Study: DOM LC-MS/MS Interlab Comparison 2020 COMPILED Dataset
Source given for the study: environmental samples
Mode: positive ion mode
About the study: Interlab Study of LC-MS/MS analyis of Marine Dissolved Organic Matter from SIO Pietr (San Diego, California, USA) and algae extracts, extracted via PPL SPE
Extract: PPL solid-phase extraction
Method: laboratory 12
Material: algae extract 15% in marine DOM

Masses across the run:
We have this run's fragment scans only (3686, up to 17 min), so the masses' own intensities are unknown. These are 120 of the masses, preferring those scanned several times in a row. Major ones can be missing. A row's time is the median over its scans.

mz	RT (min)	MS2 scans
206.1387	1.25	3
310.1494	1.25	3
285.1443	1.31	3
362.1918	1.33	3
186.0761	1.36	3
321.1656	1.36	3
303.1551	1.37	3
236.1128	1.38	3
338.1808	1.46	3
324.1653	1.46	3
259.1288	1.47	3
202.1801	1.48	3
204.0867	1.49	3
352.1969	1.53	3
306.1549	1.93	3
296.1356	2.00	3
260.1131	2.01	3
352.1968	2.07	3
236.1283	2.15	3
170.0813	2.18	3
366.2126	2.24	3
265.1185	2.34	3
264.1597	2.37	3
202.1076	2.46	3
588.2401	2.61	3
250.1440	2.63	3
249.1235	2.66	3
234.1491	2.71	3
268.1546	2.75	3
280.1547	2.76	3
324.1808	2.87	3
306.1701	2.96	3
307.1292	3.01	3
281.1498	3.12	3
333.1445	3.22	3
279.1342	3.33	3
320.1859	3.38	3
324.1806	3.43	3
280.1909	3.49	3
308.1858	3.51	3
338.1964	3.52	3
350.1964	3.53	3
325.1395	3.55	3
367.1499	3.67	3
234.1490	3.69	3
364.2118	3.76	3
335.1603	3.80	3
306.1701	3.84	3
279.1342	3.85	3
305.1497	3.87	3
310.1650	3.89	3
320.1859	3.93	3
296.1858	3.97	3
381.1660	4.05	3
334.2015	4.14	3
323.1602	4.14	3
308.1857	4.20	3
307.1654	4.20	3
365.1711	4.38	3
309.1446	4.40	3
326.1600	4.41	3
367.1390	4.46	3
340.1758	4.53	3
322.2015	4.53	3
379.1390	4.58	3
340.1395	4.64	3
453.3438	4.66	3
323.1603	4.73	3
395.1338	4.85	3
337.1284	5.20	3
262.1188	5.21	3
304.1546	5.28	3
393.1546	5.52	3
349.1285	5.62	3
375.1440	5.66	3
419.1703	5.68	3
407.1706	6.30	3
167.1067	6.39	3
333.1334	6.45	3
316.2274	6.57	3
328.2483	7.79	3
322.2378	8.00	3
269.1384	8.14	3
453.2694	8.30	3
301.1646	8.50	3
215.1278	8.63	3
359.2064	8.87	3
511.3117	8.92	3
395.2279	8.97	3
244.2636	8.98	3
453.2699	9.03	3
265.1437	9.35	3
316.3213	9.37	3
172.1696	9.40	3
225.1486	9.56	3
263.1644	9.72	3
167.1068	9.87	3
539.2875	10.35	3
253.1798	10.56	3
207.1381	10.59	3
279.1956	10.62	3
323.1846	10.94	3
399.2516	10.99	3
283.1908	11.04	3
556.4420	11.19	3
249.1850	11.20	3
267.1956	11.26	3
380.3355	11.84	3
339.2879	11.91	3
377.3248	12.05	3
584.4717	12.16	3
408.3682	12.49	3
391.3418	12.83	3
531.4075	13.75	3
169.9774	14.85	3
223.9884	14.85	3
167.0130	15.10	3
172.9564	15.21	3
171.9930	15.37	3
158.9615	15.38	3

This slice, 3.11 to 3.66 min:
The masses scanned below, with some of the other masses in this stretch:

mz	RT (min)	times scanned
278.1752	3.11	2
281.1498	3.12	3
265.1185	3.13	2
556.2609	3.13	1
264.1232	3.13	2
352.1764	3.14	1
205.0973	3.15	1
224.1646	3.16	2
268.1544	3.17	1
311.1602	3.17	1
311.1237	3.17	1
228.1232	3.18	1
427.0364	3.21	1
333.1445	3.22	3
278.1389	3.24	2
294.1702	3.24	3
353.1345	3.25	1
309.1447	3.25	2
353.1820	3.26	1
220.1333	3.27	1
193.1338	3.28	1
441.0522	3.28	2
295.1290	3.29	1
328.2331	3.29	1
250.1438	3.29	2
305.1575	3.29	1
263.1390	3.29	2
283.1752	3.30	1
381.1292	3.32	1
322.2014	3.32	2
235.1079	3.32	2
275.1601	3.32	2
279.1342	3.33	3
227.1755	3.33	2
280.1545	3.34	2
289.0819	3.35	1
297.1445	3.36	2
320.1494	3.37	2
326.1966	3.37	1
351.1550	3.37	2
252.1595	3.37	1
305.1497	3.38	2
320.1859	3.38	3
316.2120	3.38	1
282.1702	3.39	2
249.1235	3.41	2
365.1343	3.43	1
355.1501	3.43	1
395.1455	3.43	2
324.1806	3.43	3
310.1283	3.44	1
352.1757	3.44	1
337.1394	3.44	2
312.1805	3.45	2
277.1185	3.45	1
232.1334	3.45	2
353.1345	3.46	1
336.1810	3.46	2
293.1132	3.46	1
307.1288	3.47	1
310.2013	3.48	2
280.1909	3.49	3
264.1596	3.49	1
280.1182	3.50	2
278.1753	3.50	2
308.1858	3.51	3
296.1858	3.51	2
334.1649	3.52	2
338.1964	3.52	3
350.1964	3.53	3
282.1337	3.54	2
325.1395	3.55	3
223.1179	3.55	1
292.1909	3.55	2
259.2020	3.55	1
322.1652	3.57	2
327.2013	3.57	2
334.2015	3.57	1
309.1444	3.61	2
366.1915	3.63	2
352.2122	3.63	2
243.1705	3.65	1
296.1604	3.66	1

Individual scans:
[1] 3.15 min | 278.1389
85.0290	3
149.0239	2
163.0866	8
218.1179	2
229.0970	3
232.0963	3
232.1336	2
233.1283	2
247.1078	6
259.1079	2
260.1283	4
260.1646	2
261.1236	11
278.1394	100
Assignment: Likely formula C15H19NO4 ([M+H]+, ion C15H20NO4+).

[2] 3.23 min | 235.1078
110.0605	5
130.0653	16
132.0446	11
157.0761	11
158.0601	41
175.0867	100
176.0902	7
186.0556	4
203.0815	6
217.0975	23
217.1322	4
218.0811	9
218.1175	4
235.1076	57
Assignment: The ion is C12H15N2O3+.
Peak formulas, by exact mass:
235.1076 precursor
218.0811 C12H12NO3+ (loss of NH3)
217.0975 C12H13N2O2+ (loss of H2O)
203.0815 C11H11N2O2+ (loss of CH4O)
186.0556 C11H8NO2+
175.0867 C10H11N2O+ (loss of C2H4O2)
158.0601 C10H8NO+ (loss of C2H7NO2)
157.0761 C10H9N2+ (loss of C2H6O3)
132.0446 C8H6NO+
130.0653 C9H8N+
110.0605 C6H8NO+

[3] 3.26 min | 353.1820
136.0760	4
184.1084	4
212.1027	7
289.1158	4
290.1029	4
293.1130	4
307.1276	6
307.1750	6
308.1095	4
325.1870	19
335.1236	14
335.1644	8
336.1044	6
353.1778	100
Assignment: Neutral losses: CO to 325.1870. Small ions: 136.0760 C8H10NO+. Commonly read as 136.0760 (tyrosine immonium), though other structures fit. No formula scored well. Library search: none.

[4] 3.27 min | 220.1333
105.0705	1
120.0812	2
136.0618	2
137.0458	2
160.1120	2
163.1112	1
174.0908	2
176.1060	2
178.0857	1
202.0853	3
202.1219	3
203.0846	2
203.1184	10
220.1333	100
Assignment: Likely formula C13H17NO2 ([M+H]+, ion C13H18NO2+).

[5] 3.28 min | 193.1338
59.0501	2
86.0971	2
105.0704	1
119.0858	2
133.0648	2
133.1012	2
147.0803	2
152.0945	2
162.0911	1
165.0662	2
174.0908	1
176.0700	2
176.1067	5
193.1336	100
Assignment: Likely formula C11H16N2O ([M+H]+, ion C11H17N2O+).
Peak formulas, by exact mass:
193.1336 precursor
176.1067 C11H14NO+ (loss of NH3)
162.0911 C10H12NO+ (loss of CH5N)
152.0945 C8H12N2O+•
147.0803 C10H11O+ (loss of CH6N2)
133.0648 C9H9O+ (loss of C2H8N2)
119.0858 C9H11+ (loss of C2H6N2O)
105.0704 C8H9+ (loss of C3H8N2O)
86.0971 C5H12N+
59.0501 C3H7O+

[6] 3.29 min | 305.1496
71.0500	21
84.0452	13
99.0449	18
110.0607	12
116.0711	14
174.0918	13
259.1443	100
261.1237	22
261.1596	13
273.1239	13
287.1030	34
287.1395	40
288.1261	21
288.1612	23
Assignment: Neutral losses: H2O to 287.1395, CH4O to 273.1239, CO2 to 261.1596, CH2O2 to 259.1443. Small ions: 116.0711 C5H10NO2+, 110.0607 C6H8NO+, 99.0449 C5H7O2+, 84.0452 C4H6NO+, 71.0500 C4H7O+. No formula scored well. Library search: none.

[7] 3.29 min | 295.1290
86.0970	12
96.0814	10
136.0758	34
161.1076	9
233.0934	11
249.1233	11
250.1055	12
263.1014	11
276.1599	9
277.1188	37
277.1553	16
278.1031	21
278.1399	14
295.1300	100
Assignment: The ion is C14H19N2O5+.
Peak formulas, by exact mass:
295.1300 precursor
278.1031 C14H16NO5+ (loss of NH3)
277.1188 C14H17N2O4+ (loss of H2O)
249.1233 C13H17N2O3+ (loss of CH2O2)
233.0934 C12H13N2O3+ (loss of C2H6O2)
161.1076 C10H13N2+
136.0758 C8H10NO+
96.0814 C6H10N+
86.0970 C5H12N+

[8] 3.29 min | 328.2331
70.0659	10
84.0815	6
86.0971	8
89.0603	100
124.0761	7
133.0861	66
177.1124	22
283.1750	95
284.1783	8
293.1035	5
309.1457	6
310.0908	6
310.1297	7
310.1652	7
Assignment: Likely formula C14H30O7 ([M+NH4]+, ion C14H34NO7+).
Peak formulas, by exact mass:
283.1750 C12H27O7+ (loss of C2H7N)
177.1124 C8H17O4+
89.0603 C4H9O2+
Possible structures for C14H30O7 [M+NH4]+ (probability):
CCOCCOCCOCCOCCOCCOCCO, p=12%
CCC(O)COCCOCCOCCOCCOCCO, p=3%
none of these, p=85%

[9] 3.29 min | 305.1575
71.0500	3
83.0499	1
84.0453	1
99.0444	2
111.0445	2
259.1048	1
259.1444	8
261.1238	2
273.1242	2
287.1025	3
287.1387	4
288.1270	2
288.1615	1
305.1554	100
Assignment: Small ions: 111.0445 C6H7O2+, 99.0444 C5H7O2+, 84.0453 C4H6NO+, 83.0499 C5H7O+, 71.0500 C4H7O+. Commonly read as 84.0453 (glutamate or glutamine fragment), though other structures fit. No formula scored well. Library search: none.

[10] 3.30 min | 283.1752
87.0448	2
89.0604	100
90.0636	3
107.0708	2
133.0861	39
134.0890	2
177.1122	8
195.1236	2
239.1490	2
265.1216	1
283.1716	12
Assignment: Neutral formula C12H26O7 ([M+H]+); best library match Hexaethylene glycol, SMILES O(CCO)CCOCCOCCOCCOCCO.
Peak formulas, by exact mass:
239.1490 C10H23O6+ (loss of C2H4O)
195.1236 C8H19O5+ (piece *OCCOCCOCCOCCO)
177.1122 C8H17O4+ (piece *CCOCCOCCOCCO)
89.0604 C4H9O2+ (piece *CCOCCO)
87.0448 C4H7O2+

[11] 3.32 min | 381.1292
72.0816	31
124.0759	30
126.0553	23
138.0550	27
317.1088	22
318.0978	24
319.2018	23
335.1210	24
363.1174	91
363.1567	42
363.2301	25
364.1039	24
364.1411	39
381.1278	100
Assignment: Neutral losses: NH3 to 364.1039. Small ions: 126.0553 C6H8NO2+, 124.0759 C7H10NO+, 72.0816 C4H10N+. No formula scored well. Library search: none.

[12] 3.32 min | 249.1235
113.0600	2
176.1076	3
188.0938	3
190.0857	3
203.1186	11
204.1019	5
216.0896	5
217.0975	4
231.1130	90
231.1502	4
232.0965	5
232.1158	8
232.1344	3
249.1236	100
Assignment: The ion is C13H17N2O3+.
Peak formulas, by exact mass:
249.1236 precursor
231.1130 C13H15N2O2+ (loss of H2O)
204.1019 C12H14NO2+ (loss of CH3NO)
203.1186 C12H15N2O+ (loss of CH2O2)

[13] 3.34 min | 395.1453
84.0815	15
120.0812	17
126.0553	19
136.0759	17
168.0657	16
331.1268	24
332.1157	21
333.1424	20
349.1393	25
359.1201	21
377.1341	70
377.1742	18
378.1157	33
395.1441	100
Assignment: Best ion formula, uncertain: C18H23N2O8+.
Peak formulas, by exact mass:
395.1441 precursor
377.1341 C18H21N2O7+ (loss of H2O)
349.1393 C17H21N2O6+ (loss of CH2O2)
331.1268 C14H21NO8+•
168.0657 C8H10NO3+
136.0759 C8H10NO+
126.0553 C6H8NO2+
120.0812 C8H10N+
84.0815 C5H10N+

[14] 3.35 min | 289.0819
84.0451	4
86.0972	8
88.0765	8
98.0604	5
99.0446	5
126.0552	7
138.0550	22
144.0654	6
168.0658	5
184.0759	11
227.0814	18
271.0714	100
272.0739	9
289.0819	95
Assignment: The ion is C14H13N2O5+.
Peak formulas, by exact mass:
289.0819 precursor
271.0714 C14H11N2O4+ (loss of H2O)
227.0814 C13H11N2O2+ (loss of CH2O3)
184.0759 C12H10NO+
168.0658 C8H10NO3+
138.0550 C7H8NO2+
126.0552 C6H8NO2+
99.0446 C5H7O2+
98.0604 C5H8NO+
84.0451 C4H6NO+

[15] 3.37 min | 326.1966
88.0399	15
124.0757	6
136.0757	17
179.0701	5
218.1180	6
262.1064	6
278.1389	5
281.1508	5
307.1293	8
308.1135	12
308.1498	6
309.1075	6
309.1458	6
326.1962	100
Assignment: Best ion formula, uncertain: C17H28NO5+. A better scan would help confirm this.

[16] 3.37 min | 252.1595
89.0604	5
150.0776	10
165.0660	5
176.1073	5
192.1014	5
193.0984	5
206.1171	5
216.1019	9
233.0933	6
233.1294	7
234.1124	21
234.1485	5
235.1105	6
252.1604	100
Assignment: Best ion formula, uncertain: C14H22NO3+.

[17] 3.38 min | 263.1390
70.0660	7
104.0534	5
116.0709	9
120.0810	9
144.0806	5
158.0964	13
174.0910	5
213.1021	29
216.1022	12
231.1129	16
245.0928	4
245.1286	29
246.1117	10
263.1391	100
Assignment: The ion is C14H19N2O3+.
Peak formulas, by exact mass:
263.1391 precursor
245.1286 C14H17N2O2+ (loss of H2O)
231.1129 C13H15N2O2+ (loss of CH4O)
216.1022 C13H14NO2+ (loss of CH5NO)
213.1021 C13H13N2O+
174.0910 C11H12NO+ (loss of C3H7NO2)
158.0964 C11H12N+
144.0806 C10H10N+
120.0810 C8H10N+
116.0709 C5H10NO2+
70.0660 C4H8N+

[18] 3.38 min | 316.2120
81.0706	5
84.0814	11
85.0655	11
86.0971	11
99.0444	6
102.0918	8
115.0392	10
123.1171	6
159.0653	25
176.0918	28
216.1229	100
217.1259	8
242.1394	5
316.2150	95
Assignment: Formula candidates: C16H30NO5+ 0.86. Top candidate: [M+H]+ of C16H29NO5. Under C16H30NO5+: fragments: 242.1394 C12H20NO4+, 216.1229 C10H18NO4+, 176.0918 C7H14NO4+, 159.0653 C7H11O4+, 123.1171 C9H15+, 115.0392 C5H7O3+, 102.0918 C5H12NO+, 99.0444 C5H7O2+, 86.0971 C5H12N+, 85.0655 C5H9O+, 84.0814 C5H10N+, 81.0706 C6H9+. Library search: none.

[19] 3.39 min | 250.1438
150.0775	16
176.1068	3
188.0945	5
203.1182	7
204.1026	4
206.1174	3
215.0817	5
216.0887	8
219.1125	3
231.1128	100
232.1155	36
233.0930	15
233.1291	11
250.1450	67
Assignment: Best ion formula, uncertain: C14H20NO3+.

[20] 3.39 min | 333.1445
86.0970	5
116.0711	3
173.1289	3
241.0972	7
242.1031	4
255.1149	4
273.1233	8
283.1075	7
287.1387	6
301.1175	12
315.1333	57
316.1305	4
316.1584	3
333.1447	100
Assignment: Likely formula C17H20N2O5 ([M+H]+, ion C17H21N2O5+).

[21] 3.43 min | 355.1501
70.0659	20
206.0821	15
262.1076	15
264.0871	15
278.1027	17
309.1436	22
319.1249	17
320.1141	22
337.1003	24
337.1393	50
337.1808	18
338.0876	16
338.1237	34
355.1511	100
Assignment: Best ion formula, uncertain: C16H23N2O7+.
Peak formulas, by exact mass:
355.1511 precursor
338.1237 C16H20NO7+ (loss of NH3)
337.1393 C16H21N2O6+ (loss of H2O)
320.1141 C16H18NO6+ (loss of H2O + NH3)
278.1027 C14H16NO5+ (loss of C2H7NO2)
264.0871 C13H14NO5+ (loss of C3H9NO2)
262.1076 C14H16NO4+ (loss of C2H7NO3)
206.0821 C11H12NO3+
70.0659 C4H8N+

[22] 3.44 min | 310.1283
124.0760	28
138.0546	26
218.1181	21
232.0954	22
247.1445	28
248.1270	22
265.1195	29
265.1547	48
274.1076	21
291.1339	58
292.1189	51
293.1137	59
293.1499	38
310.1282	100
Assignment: Likely formula C15H19NO6 ([M+H]+, ion C15H20NO6+).
Peak formulas, by exact mass:
310.1282 precursor
292.1189 C15H18NO5+ (loss of H2O)
274.1076 C15H16NO4+ (loss of 2 H2O)
218.1181 C13H16NO2+ (loss of C2H4O4)
138.0546 C7H8NO2+
124.0760 C7H10NO+

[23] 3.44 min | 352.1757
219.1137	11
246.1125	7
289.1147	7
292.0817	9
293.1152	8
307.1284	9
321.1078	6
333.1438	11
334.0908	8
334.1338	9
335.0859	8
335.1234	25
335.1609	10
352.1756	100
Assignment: No formula scored well. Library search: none.

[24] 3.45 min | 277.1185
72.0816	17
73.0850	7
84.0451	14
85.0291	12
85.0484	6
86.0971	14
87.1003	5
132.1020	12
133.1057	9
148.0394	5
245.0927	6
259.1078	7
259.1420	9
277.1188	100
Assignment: The ion is C14H17N2O4+.
Peak formulas, by exact mass:
277.1188 precursor
259.1078 C14H15N2O3+ (loss of H2O)
245.0927 C13H13N2O3+ (loss of CH4O)
148.0394 C8H6NO2+
86.0971 C5H12N+
85.0291 C4H5O2+
84.0451 C4H6NO+
72.0816 C4H10N+

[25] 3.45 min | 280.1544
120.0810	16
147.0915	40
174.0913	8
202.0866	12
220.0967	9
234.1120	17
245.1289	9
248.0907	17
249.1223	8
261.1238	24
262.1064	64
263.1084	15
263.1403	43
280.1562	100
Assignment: Best ion formula, uncertain: C15H22NO4+.

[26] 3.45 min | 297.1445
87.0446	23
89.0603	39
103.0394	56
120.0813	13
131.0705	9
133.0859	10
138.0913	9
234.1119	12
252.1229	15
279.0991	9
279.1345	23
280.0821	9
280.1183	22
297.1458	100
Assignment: Likely formula C14H17NO5 ([M+NH4]+, ion C14H21N2O5+).
Peak formulas, by exact mass:
297.1458 precursor
280.1183 C14H18NO5+ (loss of NH3)
279.1345 C14H19N2O4+ (loss of H2O)
252.1229 C13H18NO4+ (loss of CH3NO)
138.0913 C8H12NO+
131.0705 C6H11O3+
120.0813 C8H10N+
103.0394 C4H7O3+
89.0603 C4H9O2+
87.0446 C4H7O2+

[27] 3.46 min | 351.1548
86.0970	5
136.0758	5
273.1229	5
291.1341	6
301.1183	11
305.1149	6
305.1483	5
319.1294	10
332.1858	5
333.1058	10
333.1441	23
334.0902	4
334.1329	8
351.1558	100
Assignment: Best ion formula, uncertain: C17H23N2O6+.
Peak formulas, by exact mass:
351.1558 precursor
319.1294 C16H19N2O5+ (loss of CH4O)
305.1149 C15H17N2O5+ (loss of C2H6O)
301.1183 C16H17N2O4+
291.1341 C15H19N2O4+ (loss of C2H4O2)
136.0758 C8H10NO+
86.0970 C5H12N+
Possible structures for C17H22N2O6 [M+H]+ (probability):
NC1C2C(CC(=O)O)OCC=C3CN4CCC1(C(=O)C(=O)O)C4CC32, p=15%
COCCNC(=O)c1c(-c2ccc(OC)c(OC)c2)noc1C(C)O, p=6%
none of these, p=79%

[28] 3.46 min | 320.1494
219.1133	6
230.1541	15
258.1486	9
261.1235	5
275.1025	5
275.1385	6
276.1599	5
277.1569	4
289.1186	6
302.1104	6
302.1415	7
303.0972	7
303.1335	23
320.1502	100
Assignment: Best ion formula, uncertain: C17H22NO5+.

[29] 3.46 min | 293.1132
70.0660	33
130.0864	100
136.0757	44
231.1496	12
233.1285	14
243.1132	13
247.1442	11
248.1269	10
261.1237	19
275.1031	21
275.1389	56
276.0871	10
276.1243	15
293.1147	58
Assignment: The ion is C14H17N2O5+.
Peak formulas, by exact mass:
293.1147 precursor
276.0871 C14H14NO5+ (loss of NH3)
275.1031 C14H15N2O4+ (loss of H2O)
136.0757 C8H10NO+
130.0864 C6H12NO2+
70.0660 C4H8N+

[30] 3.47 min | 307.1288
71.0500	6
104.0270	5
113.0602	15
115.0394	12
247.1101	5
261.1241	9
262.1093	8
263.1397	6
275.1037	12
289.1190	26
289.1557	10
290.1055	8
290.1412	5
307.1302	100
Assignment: The ion is C15H19N2O5+.
Peak formulas, by exact mass:
307.1302 precursor
289.1190 C15H17N2O4+ (loss of H2O)
275.1037 C14H15N2O4+ (loss of CH4O)
263.1397 C14H19N2O3+ (loss of CO2)
262.1093 C14H16NO4+ (loss of CH3NO)
261.1241 C14H17N2O3+ (loss of CH2O2)
115.0394 C5H7O3+
113.0602 C6H9O2+
71.0500 C4H7O+

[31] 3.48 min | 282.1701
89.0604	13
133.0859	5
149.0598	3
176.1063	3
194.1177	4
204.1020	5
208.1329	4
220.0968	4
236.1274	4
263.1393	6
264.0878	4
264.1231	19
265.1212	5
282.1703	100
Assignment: Likely formula C15H23NO4 ([M+H]+, ion C15H24NO4+).

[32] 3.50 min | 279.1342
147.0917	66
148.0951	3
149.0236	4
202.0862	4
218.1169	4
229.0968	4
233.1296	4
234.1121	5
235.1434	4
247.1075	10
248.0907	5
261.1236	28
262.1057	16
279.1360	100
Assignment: The ion is C14H19N2O4+. May be an in-source fragment.
Peak formulas, by exact mass:
279.1360 precursor
261.1236 C14H17N2O3+ (loss of H2O)
247.1075 C13H15N2O3+ (loss of CH4O)
233.1296 C13H17N2O2+ (loss of CH2O2)
202.0862 C12H12NO2+ (loss of C2H7NO2)
149.0236 C8H5O3+
147.0917 C9H11N2+

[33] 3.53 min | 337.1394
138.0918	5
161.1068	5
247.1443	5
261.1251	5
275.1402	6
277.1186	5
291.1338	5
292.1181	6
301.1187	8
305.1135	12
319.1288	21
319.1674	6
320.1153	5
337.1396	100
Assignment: The ion is C16H21N2O6+.
Peak formulas, by exact mass:
337.1396 precursor
319.1288 C16H19N2O5+ (loss of H2O)
305.1135 C15H17N2O5+ (loss of CH4O)
301.1187 C16H17N2O4+ (loss of 2 H2O)
292.1181 C15H18NO5+ (loss of CH3NO)
291.1338 C15H19N2O4+ (loss of CH2O2)
277.1186 C14H17N2O4+ (loss of C2H4O2)
275.1402 C15H19N2O3+ (loss of CH2O3)
261.1251 C14H17N2O3+ (loss of C2H4O3)
247.1443 C14H19N2O2+ (loss of C2H2O4)
138.0918 C8H12NO+

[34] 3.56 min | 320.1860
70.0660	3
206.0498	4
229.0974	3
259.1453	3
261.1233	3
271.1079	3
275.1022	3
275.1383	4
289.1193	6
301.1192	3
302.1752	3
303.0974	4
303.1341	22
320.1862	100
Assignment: Likely metal adduct ion.

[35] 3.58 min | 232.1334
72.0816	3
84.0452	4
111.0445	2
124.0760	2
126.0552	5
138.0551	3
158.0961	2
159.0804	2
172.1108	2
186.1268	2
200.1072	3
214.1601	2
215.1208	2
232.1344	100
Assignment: The ion is C14H18NO2+.
Peak formulas, by exact mass:
232.1344 precursor
200.1072 C13H14NO+ (loss of CH4O)
159.0804 C11H11O+ (loss of C3H7NO)
158.0961 C11H12N+ (loss of C3H6O2)
138.0551 C7H8NO2+ (loss of C7H10)
126.0552 C6H8NO2+
124.0760 C7H10NO+
111.0445 C6H7O2+
84.0452 C4H6NO+
72.0816 C4H10N+

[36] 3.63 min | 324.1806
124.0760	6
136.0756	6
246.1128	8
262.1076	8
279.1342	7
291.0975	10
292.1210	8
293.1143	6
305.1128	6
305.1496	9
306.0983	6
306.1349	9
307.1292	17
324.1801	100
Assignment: Best ion formula, uncertain: C17H26NO5+. This ion alone may not settle the call.

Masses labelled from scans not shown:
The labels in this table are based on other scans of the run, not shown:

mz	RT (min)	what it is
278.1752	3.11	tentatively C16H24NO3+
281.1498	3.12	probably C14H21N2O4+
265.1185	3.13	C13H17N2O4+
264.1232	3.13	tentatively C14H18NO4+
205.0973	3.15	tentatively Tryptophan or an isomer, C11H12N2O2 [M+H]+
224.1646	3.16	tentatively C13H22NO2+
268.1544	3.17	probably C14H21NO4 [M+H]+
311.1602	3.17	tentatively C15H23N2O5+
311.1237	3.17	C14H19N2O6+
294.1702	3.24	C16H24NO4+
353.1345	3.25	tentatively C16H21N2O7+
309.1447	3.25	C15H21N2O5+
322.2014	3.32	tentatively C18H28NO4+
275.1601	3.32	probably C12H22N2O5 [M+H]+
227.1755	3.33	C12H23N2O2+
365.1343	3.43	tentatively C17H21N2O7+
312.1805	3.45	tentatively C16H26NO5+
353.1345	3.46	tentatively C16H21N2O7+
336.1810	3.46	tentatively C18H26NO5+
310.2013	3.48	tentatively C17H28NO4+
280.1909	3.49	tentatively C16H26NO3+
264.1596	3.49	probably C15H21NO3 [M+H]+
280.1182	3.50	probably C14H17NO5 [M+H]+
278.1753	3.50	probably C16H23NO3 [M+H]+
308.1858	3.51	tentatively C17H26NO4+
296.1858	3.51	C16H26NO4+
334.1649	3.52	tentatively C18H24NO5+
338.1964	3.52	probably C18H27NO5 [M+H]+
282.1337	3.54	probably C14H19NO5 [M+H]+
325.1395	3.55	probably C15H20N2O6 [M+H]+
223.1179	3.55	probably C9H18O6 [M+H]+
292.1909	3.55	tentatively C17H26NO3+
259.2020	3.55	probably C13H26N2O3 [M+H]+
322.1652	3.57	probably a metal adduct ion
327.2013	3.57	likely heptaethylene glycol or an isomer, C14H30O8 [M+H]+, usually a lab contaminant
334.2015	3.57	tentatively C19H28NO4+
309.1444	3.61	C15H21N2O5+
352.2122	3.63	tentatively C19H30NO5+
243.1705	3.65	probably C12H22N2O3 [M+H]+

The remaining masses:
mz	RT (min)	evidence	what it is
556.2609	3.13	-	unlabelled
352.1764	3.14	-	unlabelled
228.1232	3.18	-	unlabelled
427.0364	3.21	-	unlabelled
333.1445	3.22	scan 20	probably C17H20N2O5 [M+H]+
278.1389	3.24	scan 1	probably C15H19NO4 [M+H]+
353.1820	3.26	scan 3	unlabelled
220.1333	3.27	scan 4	probably C13H17NO2 [M+H]+
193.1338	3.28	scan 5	probably C11H16N2O [M+H]+
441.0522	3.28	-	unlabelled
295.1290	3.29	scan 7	C14H19N2O5+
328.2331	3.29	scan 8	probably C14H30O7 [M+NH4]+
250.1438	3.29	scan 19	tentatively C14H20NO3+
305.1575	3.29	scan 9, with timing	probably [M+Na]+ of the molecule that gives 283.1752 (putatively Hexaethylene glycol), usually a lab contaminant
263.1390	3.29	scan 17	C14H19N2O3+
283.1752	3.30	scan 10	putatively Hexaethylene glycol, C12H26O7 [M+H]+, usually a lab contaminant
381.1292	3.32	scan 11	unlabelled
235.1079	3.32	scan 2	C12H15N2O3+
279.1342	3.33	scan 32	C14H19N2O4+
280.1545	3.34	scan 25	tentatively C15H22NO4+
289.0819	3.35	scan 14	C14H13N2O5+
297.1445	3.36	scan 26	probably C14H17NO5 [M+NH4]+
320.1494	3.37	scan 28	tentatively C17H22NO5+
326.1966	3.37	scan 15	tentatively C17H28NO5+
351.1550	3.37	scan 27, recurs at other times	tentatively C17H23N2O6+ (perhaps background, or a peak's tail)
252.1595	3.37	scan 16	tentatively C14H22NO3+
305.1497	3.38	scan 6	unlabelled
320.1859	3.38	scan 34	probably a metal adduct ion
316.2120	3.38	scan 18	unlabelled
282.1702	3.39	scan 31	probably C15H23NO4 [M+H]+
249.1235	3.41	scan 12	C13H17N2O3+
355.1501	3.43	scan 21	tentatively C16H23N2O7+
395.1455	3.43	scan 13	tentatively C18H23N2O8+
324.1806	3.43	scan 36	tentatively C17H26NO5+
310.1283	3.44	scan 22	probably C15H19NO6 [M+H]+
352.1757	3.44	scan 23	unlabelled
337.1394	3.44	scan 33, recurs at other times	C16H21N2O6+ (perhaps background, or a peak's tail)
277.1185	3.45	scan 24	C14H17N2O4+
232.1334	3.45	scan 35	C14H18NO2+
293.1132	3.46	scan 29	C14H17N2O5+
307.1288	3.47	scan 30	C15H19N2O5+
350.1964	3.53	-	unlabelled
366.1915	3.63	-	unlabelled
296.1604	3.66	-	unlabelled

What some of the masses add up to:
- At 3.30 min, 2 masses probably come from one molecule, putatively Hexaethylene glycol (C12H26O7), usually a lab contaminant: 283.1752 [M+H]+ and 305.1575 [M+Na]+.